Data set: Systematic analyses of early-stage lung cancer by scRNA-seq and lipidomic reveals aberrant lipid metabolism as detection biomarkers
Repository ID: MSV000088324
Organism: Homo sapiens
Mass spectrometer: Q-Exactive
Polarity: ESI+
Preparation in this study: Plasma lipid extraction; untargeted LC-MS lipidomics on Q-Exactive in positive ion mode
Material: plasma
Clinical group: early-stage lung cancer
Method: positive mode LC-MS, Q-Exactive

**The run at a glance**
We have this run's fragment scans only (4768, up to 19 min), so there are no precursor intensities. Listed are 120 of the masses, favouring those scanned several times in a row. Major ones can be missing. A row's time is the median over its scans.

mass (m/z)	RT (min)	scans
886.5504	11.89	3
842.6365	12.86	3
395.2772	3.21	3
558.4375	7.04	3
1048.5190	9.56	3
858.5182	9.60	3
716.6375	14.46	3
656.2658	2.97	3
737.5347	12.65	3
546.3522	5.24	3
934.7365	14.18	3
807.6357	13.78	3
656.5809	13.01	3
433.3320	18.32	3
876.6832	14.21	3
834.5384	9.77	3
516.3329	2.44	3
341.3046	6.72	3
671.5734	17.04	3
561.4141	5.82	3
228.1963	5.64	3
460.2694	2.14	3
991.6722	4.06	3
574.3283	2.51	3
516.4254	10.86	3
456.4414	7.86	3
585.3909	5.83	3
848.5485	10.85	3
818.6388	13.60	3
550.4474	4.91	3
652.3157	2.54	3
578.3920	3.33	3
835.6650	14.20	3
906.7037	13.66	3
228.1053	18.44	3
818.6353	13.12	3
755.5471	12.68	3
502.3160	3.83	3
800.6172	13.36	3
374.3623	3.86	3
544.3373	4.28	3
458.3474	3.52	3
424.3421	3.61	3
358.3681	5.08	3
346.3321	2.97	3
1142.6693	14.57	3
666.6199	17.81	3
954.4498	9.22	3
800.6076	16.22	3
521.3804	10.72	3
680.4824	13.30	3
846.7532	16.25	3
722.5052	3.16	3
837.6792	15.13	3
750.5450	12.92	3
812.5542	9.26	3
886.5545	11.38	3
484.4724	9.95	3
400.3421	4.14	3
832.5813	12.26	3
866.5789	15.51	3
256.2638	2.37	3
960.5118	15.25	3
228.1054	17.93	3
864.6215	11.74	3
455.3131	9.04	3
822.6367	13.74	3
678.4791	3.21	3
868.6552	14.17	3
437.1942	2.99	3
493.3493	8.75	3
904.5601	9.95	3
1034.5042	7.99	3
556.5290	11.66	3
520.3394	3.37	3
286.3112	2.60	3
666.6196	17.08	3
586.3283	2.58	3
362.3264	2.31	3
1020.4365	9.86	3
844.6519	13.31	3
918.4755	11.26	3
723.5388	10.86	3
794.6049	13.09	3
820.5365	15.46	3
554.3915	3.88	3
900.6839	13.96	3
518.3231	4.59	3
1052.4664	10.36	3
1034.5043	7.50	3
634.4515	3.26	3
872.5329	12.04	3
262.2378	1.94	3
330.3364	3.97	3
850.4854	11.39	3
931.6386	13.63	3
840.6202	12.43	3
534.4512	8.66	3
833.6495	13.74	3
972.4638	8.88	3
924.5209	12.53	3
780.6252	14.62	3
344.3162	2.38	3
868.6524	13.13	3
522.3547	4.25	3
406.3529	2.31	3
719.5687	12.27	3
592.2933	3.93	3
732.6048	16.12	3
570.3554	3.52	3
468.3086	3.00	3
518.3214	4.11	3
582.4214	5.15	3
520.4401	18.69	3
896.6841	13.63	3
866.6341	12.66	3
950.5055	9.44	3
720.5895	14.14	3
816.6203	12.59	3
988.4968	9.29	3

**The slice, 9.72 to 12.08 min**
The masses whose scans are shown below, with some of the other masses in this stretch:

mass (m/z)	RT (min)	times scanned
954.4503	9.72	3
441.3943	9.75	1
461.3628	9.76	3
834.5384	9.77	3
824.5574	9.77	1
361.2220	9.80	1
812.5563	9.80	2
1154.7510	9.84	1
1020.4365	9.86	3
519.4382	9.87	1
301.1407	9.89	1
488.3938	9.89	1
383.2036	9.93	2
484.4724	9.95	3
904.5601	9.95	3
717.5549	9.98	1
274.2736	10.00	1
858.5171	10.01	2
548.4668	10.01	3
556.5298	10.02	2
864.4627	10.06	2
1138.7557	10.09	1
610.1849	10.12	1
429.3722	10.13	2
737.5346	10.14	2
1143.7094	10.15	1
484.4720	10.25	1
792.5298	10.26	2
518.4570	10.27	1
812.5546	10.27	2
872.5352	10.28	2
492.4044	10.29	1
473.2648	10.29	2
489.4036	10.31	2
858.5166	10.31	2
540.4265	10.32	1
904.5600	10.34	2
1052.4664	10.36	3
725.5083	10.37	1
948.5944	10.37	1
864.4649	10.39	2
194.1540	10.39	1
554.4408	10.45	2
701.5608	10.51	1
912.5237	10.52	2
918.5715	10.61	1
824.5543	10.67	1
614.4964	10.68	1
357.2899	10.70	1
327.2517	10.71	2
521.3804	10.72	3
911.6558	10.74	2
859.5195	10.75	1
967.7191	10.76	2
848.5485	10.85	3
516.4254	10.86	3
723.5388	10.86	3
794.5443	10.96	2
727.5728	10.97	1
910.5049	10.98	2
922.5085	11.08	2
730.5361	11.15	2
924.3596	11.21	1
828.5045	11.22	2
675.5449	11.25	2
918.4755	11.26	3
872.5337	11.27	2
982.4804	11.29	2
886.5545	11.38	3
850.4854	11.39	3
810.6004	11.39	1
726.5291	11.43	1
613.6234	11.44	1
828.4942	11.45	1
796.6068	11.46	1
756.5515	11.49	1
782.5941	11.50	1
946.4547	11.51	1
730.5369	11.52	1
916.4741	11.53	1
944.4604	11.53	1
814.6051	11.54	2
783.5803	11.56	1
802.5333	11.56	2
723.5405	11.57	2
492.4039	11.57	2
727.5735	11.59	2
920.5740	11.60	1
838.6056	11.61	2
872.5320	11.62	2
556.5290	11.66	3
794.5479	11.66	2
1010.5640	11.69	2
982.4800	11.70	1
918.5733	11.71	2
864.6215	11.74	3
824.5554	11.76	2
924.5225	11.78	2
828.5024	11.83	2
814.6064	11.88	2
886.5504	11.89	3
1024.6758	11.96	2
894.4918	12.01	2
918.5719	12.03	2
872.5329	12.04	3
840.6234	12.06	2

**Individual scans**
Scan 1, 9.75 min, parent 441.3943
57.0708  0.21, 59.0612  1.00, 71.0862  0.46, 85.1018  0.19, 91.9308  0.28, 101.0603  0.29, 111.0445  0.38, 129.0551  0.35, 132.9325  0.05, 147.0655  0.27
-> C27H53O4+; most likely C27H52O4 as [M+H]+. No structure assigned. Likely class: Fatty Acyls.
Structure candidates for C27H52O4 [M+H]+, most likely first:
  CCCCCCCCCCCCCOC(=O)CCCCC(=O)OCCCCCCCC (in silico): 14%
  something else: 86%
Peaks:
  147.0655 C6H11O4+
  129.0551 C6H9O3+
  111.0445 C6H7O2+
  101.0603 C5H9O2+
  85.1018 C6H13+
  71.0862 C5H11+
  57.0708 C4H9+

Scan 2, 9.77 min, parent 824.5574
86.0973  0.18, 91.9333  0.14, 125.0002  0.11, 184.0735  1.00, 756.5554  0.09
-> Probably PC 36:2, C44H84NO8P, as [M+K]+. Another ion of the same compound would help confirm this.
Peaks:
  86.0973 C5H12N+

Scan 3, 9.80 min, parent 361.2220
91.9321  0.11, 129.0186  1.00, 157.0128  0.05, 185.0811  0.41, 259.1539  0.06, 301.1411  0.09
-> [M+H]+ of C18H32O7; probably Tributyl citrate, CCCCOC(=O)CC(O)(CC(=O)OCCCC)C(=O)OCCCC or a near isomer. Likely class: Carboxylic acids and derivatives.
Structure candidates for C18H32O7 [M+H]+, most likely first:
  Tributyl citrate, CCCCOC(=O)CC(O)(CC(=O)OCCCC)C(=O)OCCCC: 45%
  tris(2-methylpropyl) 2-hydroxypropane-1,2,3-tricarboxylate, CC(C)COC(=O)CC(O)(CC(=O)OCC(C)C)C(=O)OCC(C)C: 5%
  something else: 50%
Peaks:
  259.1539 C13H23O5+ (loss of C5H10O2)
  185.0811 C9H13O4+ (loss of C9H20O3)
  157.0128 C6H5O5+
  129.0186 C5H5O4+

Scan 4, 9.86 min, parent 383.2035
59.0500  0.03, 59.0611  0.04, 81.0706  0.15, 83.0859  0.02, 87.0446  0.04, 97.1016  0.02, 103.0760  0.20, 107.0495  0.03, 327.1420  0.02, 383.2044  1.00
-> [M+Na]+ of C18H32O7, probably Tributyl citrate, CCCCOC(=O)CC(O)(CC(=O)OCCCC)C(=O)OCCCC. A better scan would help confirm this.
Structure candidates for C18H32O7 [M+Na]+, most likely first:
  Tributyl citrate, CCCCOC(=O)CC(O)(CC(=O)OCCCC)C(=O)OCCCC: 72%
  something else: 28%
Peaks:
  383.2044 C18H32NaO7+ precursor
  327.1420 C14H24NaO7+ (loss of C4H8)
  107.0495 C7H7O+
  103.0760 C5H11O2+ (piece *C(=O)OCCCC)
  97.1016 C7H13+
  87.0446 C4H7O2+
  83.0859 C6H11+
  81.0706 C6H9+
  59.0500 C3H7O+

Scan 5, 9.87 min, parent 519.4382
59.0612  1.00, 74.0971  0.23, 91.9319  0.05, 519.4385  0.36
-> Best ion formula, uncertain: C28H59N2O6+. Another ion of the same compound would help confirm this.
Peaks:
  519.4385 C28H59N2O6+ precursor
  74.0971 C4H12N+
  59.0612 C2H7N2+

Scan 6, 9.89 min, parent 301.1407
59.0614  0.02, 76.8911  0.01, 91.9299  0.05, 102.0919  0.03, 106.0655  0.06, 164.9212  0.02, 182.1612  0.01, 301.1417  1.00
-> Small ions: 106.0655 C7H8N+, 59.0614 C2H7N2+. Formula: undetermined. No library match.

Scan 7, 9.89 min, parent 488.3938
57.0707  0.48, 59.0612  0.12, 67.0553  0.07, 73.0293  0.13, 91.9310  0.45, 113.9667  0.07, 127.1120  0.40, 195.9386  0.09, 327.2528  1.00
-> Best ion formula, uncertain: C27H54NO6+.
Peaks:
  327.2528 C19H35O4+ (loss of C8H19NO2)
  127.1120 C8H15O+
  73.0293 C3H5O2+
  67.0553 C5H7+
  57.0707 C4H9+

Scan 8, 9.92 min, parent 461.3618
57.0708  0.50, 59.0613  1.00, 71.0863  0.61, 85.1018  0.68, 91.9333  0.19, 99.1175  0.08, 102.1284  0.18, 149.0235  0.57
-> The ion is C29H49O4+. Likely class: Benzene and substituted derivatives.
Peaks:
  149.0235 C8H5O3+
  99.1175 C7H15+
  85.1018 C6H13+
  71.0863 C5H11+
  57.0708 C4H9+

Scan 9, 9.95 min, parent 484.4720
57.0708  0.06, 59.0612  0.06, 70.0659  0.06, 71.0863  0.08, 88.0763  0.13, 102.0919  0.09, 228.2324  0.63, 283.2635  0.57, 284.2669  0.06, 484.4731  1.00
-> Best ion formula, uncertain: C30H62NO3+.
Peaks:
  484.4731 C30H62NO3+ precursor
  283.2635 C18H35O2+
  228.2324 C14H30NO+
  71.0863 C5H11+
  57.0708 C4H9+

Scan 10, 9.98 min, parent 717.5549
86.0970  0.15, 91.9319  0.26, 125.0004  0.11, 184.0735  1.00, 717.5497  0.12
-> Best ion formula, uncertain: C39H78N2O7P+.
Peaks:
  717.5497 C39H78N2O7P+ precursor
  184.0735 C5H15NO4P+
  125.0004 C2H6O4P+
  86.0970 C5H12N+

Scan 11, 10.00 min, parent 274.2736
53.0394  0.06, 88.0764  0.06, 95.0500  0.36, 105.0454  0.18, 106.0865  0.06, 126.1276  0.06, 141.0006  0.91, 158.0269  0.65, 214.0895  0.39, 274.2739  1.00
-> The ion is C16H36NO2+. Some main peaks are unassigned, so the spectrum may be mixed.

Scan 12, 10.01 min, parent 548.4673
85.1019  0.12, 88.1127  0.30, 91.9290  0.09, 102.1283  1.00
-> Small ions: 102.1283 C6H16N+, 88.1127 C5H14N+, 85.1019 C6H13+. Tentative formulas, best first: C34H62NO4+, score 0.81. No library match.

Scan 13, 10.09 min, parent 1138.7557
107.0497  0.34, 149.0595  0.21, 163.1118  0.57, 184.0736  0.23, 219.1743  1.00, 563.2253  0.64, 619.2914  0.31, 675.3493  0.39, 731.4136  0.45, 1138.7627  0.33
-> Best ion formula, uncertain: C69H104NO12+.
Peaks:
  1138.7627 C69H104NO12+ precursor
  731.4136 C44H59O9+
  219.1743 C15H23O+
  163.1118 C11H15O+
  149.0595 C9H9O2+
  107.0497 C7H7O+

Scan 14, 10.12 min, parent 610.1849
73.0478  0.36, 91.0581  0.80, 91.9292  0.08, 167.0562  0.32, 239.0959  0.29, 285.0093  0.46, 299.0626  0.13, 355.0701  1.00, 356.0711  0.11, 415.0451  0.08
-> Reads as siloxane background ion.

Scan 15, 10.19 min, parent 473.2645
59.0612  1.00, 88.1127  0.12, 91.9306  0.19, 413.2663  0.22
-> Small ions: 88.1127 C5H14N+, 59.0612 C2H7N2+. Tentative formulas, best first: C26H37N2O6+, score 0.10. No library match.

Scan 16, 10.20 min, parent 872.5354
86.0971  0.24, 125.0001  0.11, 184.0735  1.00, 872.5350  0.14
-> Best ion formula, uncertain: C47H80NNaO10P+. Another ion of the same compound would help confirm this.
Peaks:
  872.5350 C47H80NNaO10P+ precursor
  86.0971 C5H12N+

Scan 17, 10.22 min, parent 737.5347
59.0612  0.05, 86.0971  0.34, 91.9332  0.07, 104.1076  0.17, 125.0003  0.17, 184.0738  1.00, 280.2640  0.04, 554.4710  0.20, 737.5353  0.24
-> Small ions: 104.1076 C5H14NO+, 86.0971 C5H12N+, 59.0612 C2H7N2+. Often a marker: 104.1076 (choline); isomers are possible. Formula: undetermined. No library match.

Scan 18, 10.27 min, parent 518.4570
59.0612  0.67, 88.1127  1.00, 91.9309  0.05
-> Small ions: 88.1127 C5H14N+, 59.0612 C2H7N2+. Formula: undetermined. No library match.

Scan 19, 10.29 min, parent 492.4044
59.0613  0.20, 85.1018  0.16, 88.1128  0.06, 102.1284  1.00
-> Best ion formula, uncertain: C30H54NO4+.
Peaks:
  102.1284 C6H16N+
  88.1128 C5H14N+
  85.1018 C6H13+

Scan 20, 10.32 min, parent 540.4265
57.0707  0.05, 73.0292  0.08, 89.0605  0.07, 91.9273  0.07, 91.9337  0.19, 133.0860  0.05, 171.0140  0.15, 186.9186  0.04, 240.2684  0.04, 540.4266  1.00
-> Best ion formula, uncertain: C31H58NO6+.

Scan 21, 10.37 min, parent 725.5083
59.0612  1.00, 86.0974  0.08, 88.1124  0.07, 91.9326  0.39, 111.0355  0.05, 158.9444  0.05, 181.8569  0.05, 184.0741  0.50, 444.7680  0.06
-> Small ions: 88.1124 C5H14N+, 86.0974 C5H12N+, 59.0612 C2H7N2+. Formula: undetermined. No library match.

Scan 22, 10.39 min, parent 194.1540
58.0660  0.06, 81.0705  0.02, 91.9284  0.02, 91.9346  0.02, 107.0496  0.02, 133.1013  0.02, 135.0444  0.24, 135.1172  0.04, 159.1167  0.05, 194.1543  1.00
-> C12H20NO+; most likely C12H19NO as [M+H]+. No structure assigned.

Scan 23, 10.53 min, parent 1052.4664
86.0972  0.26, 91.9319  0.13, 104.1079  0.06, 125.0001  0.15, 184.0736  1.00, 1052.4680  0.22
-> Small ions: 104.1079 C5H14NO+, 86.0972 C5H12N+. Formula: undetermined. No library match.

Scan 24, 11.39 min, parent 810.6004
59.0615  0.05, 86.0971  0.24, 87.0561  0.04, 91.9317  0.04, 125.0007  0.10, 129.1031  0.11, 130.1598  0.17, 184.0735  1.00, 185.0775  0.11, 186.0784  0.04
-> C46H85NO8P+; most likely C46H84NO8P as [M+H]+. No structure assigned. Likely class: Glycerophospholipids.
Peaks:
  184.0735 C5H15NO4P+
  130.1598 C8H20N+
  125.0007 C2H6O4P+
  86.0971 C5H12N+

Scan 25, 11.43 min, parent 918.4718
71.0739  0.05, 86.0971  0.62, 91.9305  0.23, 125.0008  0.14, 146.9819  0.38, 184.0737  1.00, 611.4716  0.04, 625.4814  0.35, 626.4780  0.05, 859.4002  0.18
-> Neutral losses: C3H9N to 859.4002. Small ions: 86.0971 C5H12N+. Formula: undetermined. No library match.

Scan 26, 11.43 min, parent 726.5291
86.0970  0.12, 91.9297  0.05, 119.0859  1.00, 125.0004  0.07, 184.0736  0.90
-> Small ions: 119.0859 C9H11+, 86.0970 C5H12N+. Formula: undetermined. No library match.

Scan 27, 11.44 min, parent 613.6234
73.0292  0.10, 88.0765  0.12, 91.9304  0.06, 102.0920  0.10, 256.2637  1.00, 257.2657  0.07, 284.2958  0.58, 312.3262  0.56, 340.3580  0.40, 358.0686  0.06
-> Tentative formulas, best first: C38H81N2O3+, score 0.77. The first would be C38H80N2O3 as [M+H]+. If C38H81N2O3+: fragments: 340.3580 C22H46NO+, 312.3262 C20H42NO+, 284.2958 C18H38NO+, 256.2637 C16H34NO+, 102.0920 C5H12NO+, 88.0765 C4H10NO+, 73.0292 C3H5O2+. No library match.

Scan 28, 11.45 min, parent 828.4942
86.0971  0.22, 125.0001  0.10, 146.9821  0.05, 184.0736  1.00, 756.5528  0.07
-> Best ion formula, uncertain: C45H76KNO8P+.
Peaks:
  86.0971 C5H12N+

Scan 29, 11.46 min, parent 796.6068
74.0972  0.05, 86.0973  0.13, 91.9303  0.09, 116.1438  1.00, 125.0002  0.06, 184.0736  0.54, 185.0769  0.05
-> Small ions: 116.1438 C7H18N+, 86.0973 C5H12N+, 74.0972 C4H12N+. Formula: undetermined. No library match.

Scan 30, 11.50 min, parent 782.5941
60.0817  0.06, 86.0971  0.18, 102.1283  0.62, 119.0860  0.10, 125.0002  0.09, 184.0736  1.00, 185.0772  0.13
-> Small ions: 119.0860 C9H11+, 102.1283 C6H16N+, 86.0971 C5H12N+, 60.0817 C3H10N+. Formula: undetermined. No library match.

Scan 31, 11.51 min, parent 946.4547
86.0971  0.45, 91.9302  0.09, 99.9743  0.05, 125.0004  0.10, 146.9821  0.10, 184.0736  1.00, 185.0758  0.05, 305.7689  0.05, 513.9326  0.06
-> [M+H]+ of C44H86Br2NO8P; a weak lead is CCCCCCCCCCCCCCCCCC(=O)OCC(COP(=O)([O-])OCC[N+](C)(C)C)OC(=O)CCCCCCCC(Br)C(Br)CCCCCCCC or something close to it.
Peaks:
  184.0736 C5H15NO4P+
  146.9821 C5H8Br+
  125.0004 C2H6O4P+
  86.0971 C5H12N+

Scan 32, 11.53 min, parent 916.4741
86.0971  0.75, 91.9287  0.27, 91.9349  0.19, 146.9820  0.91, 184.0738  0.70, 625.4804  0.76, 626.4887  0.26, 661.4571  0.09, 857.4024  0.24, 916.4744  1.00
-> Neutral losses: C3H9N to 857.4024. Small ions: 86.0971 C5H12N+. Formula: undetermined. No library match.

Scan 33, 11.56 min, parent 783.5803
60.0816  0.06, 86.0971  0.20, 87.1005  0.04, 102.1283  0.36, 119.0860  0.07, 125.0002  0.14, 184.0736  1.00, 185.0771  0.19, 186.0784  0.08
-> Small ions: 119.0860 C9H11+, 102.1283 C6H16N+, 86.0971 C5H12N+, 60.0816 C3H10N+. Formula: undetermined. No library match.

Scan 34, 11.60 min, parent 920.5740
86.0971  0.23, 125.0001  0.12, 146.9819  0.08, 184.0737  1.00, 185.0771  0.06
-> Best ion formula, uncertain: C50H83NO12P+. Likely class: Glycerophospholipids.
Structure candidates, most likely first:
  CCC=CCC=CCC=CCC=CCC=CCC=CCCC(=O)OCC(COP(=O)(O)OCC[N+](C)(C)C)OC(=O)CCCC=CCC1C(O)CC(O)OC1C=CC(O)CCCCC as [M+H]+: 5%
  CCC=CCC=CCC=CCC=CCC=CCC=CCCC(=O)OCC(COP(=O)(O)OCC[N+](C)(C)C)OC(=O)CCCCC(=O)CC1C(O)CC(O)C1C=CC(O)CCCCC as [M+H]+: 4%
  CCC=CCC=CCC=CCC=CCC=CCC=CCCC(=O)OC(COC(=O)CCCC=CCC1C(O)CC(O)OC1C=CC(O)CCCCC)COP(=O)([O-])OCC[N+](C)(C)C as [M+H]+: 3%
  something else: 88%
Peaks:
  184.0737 C5H15NO4P+
  125.0001 C2H6O4P+
  86.0971 C5H12N+

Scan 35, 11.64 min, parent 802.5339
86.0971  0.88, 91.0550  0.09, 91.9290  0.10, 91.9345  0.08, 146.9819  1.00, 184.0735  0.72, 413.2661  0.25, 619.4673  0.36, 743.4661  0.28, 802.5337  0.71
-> C44H78NNaO8P+; most likely C44H78NO8P as [M+Na]+. No structure assigned. Likely class: Glycerophospholipids.
Peaks:
  802.5337 C44H78NNaO8P+ precursor
  743.4661 C41H69NaO8P+ (loss of C3H9N)
  146.9819 C2H5NaO4P+
  91.0550 C7H7+
  86.0971 C5H12N+

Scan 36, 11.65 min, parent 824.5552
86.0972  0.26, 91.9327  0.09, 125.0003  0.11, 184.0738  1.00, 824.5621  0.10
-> Probably PC 36:2, C44H84NO8P, as [M+K]+. Another ion of the same compound would help confirm this.
Peaks:
  824.5621 C44H84KNO8P+ precursor
  86.0972 C5H12N+

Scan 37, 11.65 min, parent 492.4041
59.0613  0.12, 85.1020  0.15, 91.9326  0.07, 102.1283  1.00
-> The ion is C30H54NO4+. Likely class: Benzene and substituted derivatives. A better scan would help confirm this.
Peaks:
  85.1020 C6H13+

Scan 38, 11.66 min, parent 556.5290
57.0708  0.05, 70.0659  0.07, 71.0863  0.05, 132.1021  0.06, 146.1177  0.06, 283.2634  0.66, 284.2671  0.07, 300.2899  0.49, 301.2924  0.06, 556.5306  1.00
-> Best ion formula, uncertain: C34H70NO4+.
Peaks:
  556.5306 C34H70NO4+ precursor
  300.2899 C18H38NO2+
  283.2634 C18H35O2+
  146.1177 C7H16NO2+
  132.1021 C6H14NO2+
  71.0863 C5H11+
  70.0659 C4H8N+
  57.0708 C4H9+

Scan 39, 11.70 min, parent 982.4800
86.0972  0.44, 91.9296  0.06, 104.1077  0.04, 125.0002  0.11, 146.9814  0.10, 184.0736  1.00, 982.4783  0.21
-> Best ion formula, uncertain: C49H79KNNaO13P+. Another ion of the same compound would help confirm this.
Peaks:
  982.4783 C49H79KNNaO13P+ precursor
  146.9814 C2H5NaO4P+
  104.1077 C5H14NO+
  86.0972 C5H12N+

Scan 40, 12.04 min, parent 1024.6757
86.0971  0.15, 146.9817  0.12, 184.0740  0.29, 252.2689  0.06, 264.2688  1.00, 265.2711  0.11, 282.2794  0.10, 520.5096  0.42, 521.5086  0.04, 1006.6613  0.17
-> C52H98NO18+; most likely C52H97NO18 as [M+H]+. No structure assigned. Likely class: Sphingolipids.
Peaks:
  282.2794 C18H36NO+
  264.2688 C18H34N+
  252.2689 C17H34N+
  86.0971 C5H12N+

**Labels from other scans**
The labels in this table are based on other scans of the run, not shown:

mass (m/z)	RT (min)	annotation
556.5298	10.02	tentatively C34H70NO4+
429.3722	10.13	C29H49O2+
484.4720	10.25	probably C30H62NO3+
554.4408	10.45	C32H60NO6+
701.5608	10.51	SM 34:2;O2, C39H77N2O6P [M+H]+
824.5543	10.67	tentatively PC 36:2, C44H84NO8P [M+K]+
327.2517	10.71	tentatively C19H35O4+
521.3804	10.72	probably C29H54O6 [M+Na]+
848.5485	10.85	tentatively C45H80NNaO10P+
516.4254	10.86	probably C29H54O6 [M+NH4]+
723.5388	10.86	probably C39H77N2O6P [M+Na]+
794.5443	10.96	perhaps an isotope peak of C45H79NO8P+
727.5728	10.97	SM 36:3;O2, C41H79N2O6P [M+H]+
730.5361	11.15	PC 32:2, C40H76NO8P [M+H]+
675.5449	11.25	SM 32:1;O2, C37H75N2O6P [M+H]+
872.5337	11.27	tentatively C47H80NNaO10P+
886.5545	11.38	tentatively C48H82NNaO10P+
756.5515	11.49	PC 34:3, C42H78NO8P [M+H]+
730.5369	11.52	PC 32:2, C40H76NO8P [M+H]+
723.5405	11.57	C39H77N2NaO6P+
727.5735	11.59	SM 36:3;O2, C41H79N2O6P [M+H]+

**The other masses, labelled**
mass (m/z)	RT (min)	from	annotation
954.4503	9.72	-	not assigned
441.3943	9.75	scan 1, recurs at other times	probably C27H52O4 [M+H]+ (perhaps background, or a peak's tail)
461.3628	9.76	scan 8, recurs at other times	C29H49O4+ (perhaps background, or a peak's tail)
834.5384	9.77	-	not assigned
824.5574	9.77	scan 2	likely PC 36:2, C44H84NO8P [M+K]+
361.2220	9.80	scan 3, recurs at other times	likely Tributyl citrate or an isomer, C18H32O7 [M+H]+, usually a lab contaminant (perhaps background, or a peak's tail)
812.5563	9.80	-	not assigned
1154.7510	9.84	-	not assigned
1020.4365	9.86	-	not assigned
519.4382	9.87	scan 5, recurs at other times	tentatively C28H59N2O6+ (perhaps background, or a peak's tail)
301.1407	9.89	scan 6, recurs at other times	not assigned (perhaps background, or a peak's tail)
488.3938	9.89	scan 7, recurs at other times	tentatively C27H54NO6+ (perhaps background, or a peak's tail)
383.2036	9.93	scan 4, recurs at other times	likely Tributyl citrate, C18H32O7 [M+Na]+, usually a lab contaminant (perhaps background, or a peak's tail)
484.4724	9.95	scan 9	tentatively C30H62NO3+
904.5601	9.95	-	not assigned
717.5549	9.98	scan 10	tentatively C39H78N2O7P+
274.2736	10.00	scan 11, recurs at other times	probably C16H36NO2+ (the spectrum may be mixed) (perhaps background, or a peak's tail)
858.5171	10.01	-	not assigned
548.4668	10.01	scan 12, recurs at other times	not assigned (perhaps background, or a peak's tail)
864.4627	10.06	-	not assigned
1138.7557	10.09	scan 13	tentatively C69H104NO12+
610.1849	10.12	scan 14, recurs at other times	probably a siloxane background ion (perhaps background, or a peak's tail)
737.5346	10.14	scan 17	not assigned
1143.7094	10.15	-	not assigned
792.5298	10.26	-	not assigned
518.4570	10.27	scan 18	not assigned
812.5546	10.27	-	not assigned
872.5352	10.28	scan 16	tentatively C47H80NNaO10P+
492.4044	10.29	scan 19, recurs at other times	tentatively C30H54NO4+ (perhaps background, or a peak's tail)
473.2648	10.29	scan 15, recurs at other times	not assigned (perhaps background, or a peak's tail)
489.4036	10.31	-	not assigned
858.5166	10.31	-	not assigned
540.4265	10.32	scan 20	tentatively C31H58NO6+
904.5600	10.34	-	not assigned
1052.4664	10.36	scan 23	not assigned
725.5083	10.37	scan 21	not assigned
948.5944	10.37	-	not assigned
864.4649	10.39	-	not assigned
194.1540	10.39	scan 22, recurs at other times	probably C12H19NO [M+H]+ (perhaps background, or a peak's tail)
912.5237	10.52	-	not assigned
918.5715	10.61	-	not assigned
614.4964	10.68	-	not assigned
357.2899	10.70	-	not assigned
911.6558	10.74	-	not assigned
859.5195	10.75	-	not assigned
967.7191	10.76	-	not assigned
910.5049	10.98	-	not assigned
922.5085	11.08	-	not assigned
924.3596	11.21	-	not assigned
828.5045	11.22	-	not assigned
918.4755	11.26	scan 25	not assigned
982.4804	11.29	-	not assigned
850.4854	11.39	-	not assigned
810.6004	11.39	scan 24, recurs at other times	probably C46H84NO8P [M+H]+ (perhaps background, or a peak's tail)
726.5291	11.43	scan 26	not assigned
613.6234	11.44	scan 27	not assigned
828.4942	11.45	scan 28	tentatively C45H76KNO8P+
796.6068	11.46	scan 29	not assigned
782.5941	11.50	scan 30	not assigned
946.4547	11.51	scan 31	tentatively CCCCCCCCCCCCCCCCCC(=O)OCC(COP(=O)([O-])OCC[N+](C)(C)C)OC(=O)CCCCCCCC(Br)C(Br)CCCCCCCC or an isomer, C44H86Br2NO8P [M+H]+
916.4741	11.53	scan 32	not assigned
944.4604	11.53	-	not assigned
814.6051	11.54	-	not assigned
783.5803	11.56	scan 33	not assigned
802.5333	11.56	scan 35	probably C44H78NO8P [M+Na]+
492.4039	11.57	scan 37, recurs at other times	probably C30H54NO4+ (perhaps background, or a peak's tail)
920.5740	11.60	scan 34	tentatively C50H83NO12P+
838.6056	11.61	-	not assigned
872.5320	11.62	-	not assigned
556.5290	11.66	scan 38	tentatively C34H70NO4+
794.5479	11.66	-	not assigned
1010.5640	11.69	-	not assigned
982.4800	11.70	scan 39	tentatively C49H79KNNaO13P+
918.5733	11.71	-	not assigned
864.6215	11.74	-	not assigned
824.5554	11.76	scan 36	likely PC 36:2, C44H84NO8P [M+K]+
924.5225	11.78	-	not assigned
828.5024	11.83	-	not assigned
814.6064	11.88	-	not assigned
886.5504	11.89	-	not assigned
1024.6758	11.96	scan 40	probably C52H97NO18 [M+H]+
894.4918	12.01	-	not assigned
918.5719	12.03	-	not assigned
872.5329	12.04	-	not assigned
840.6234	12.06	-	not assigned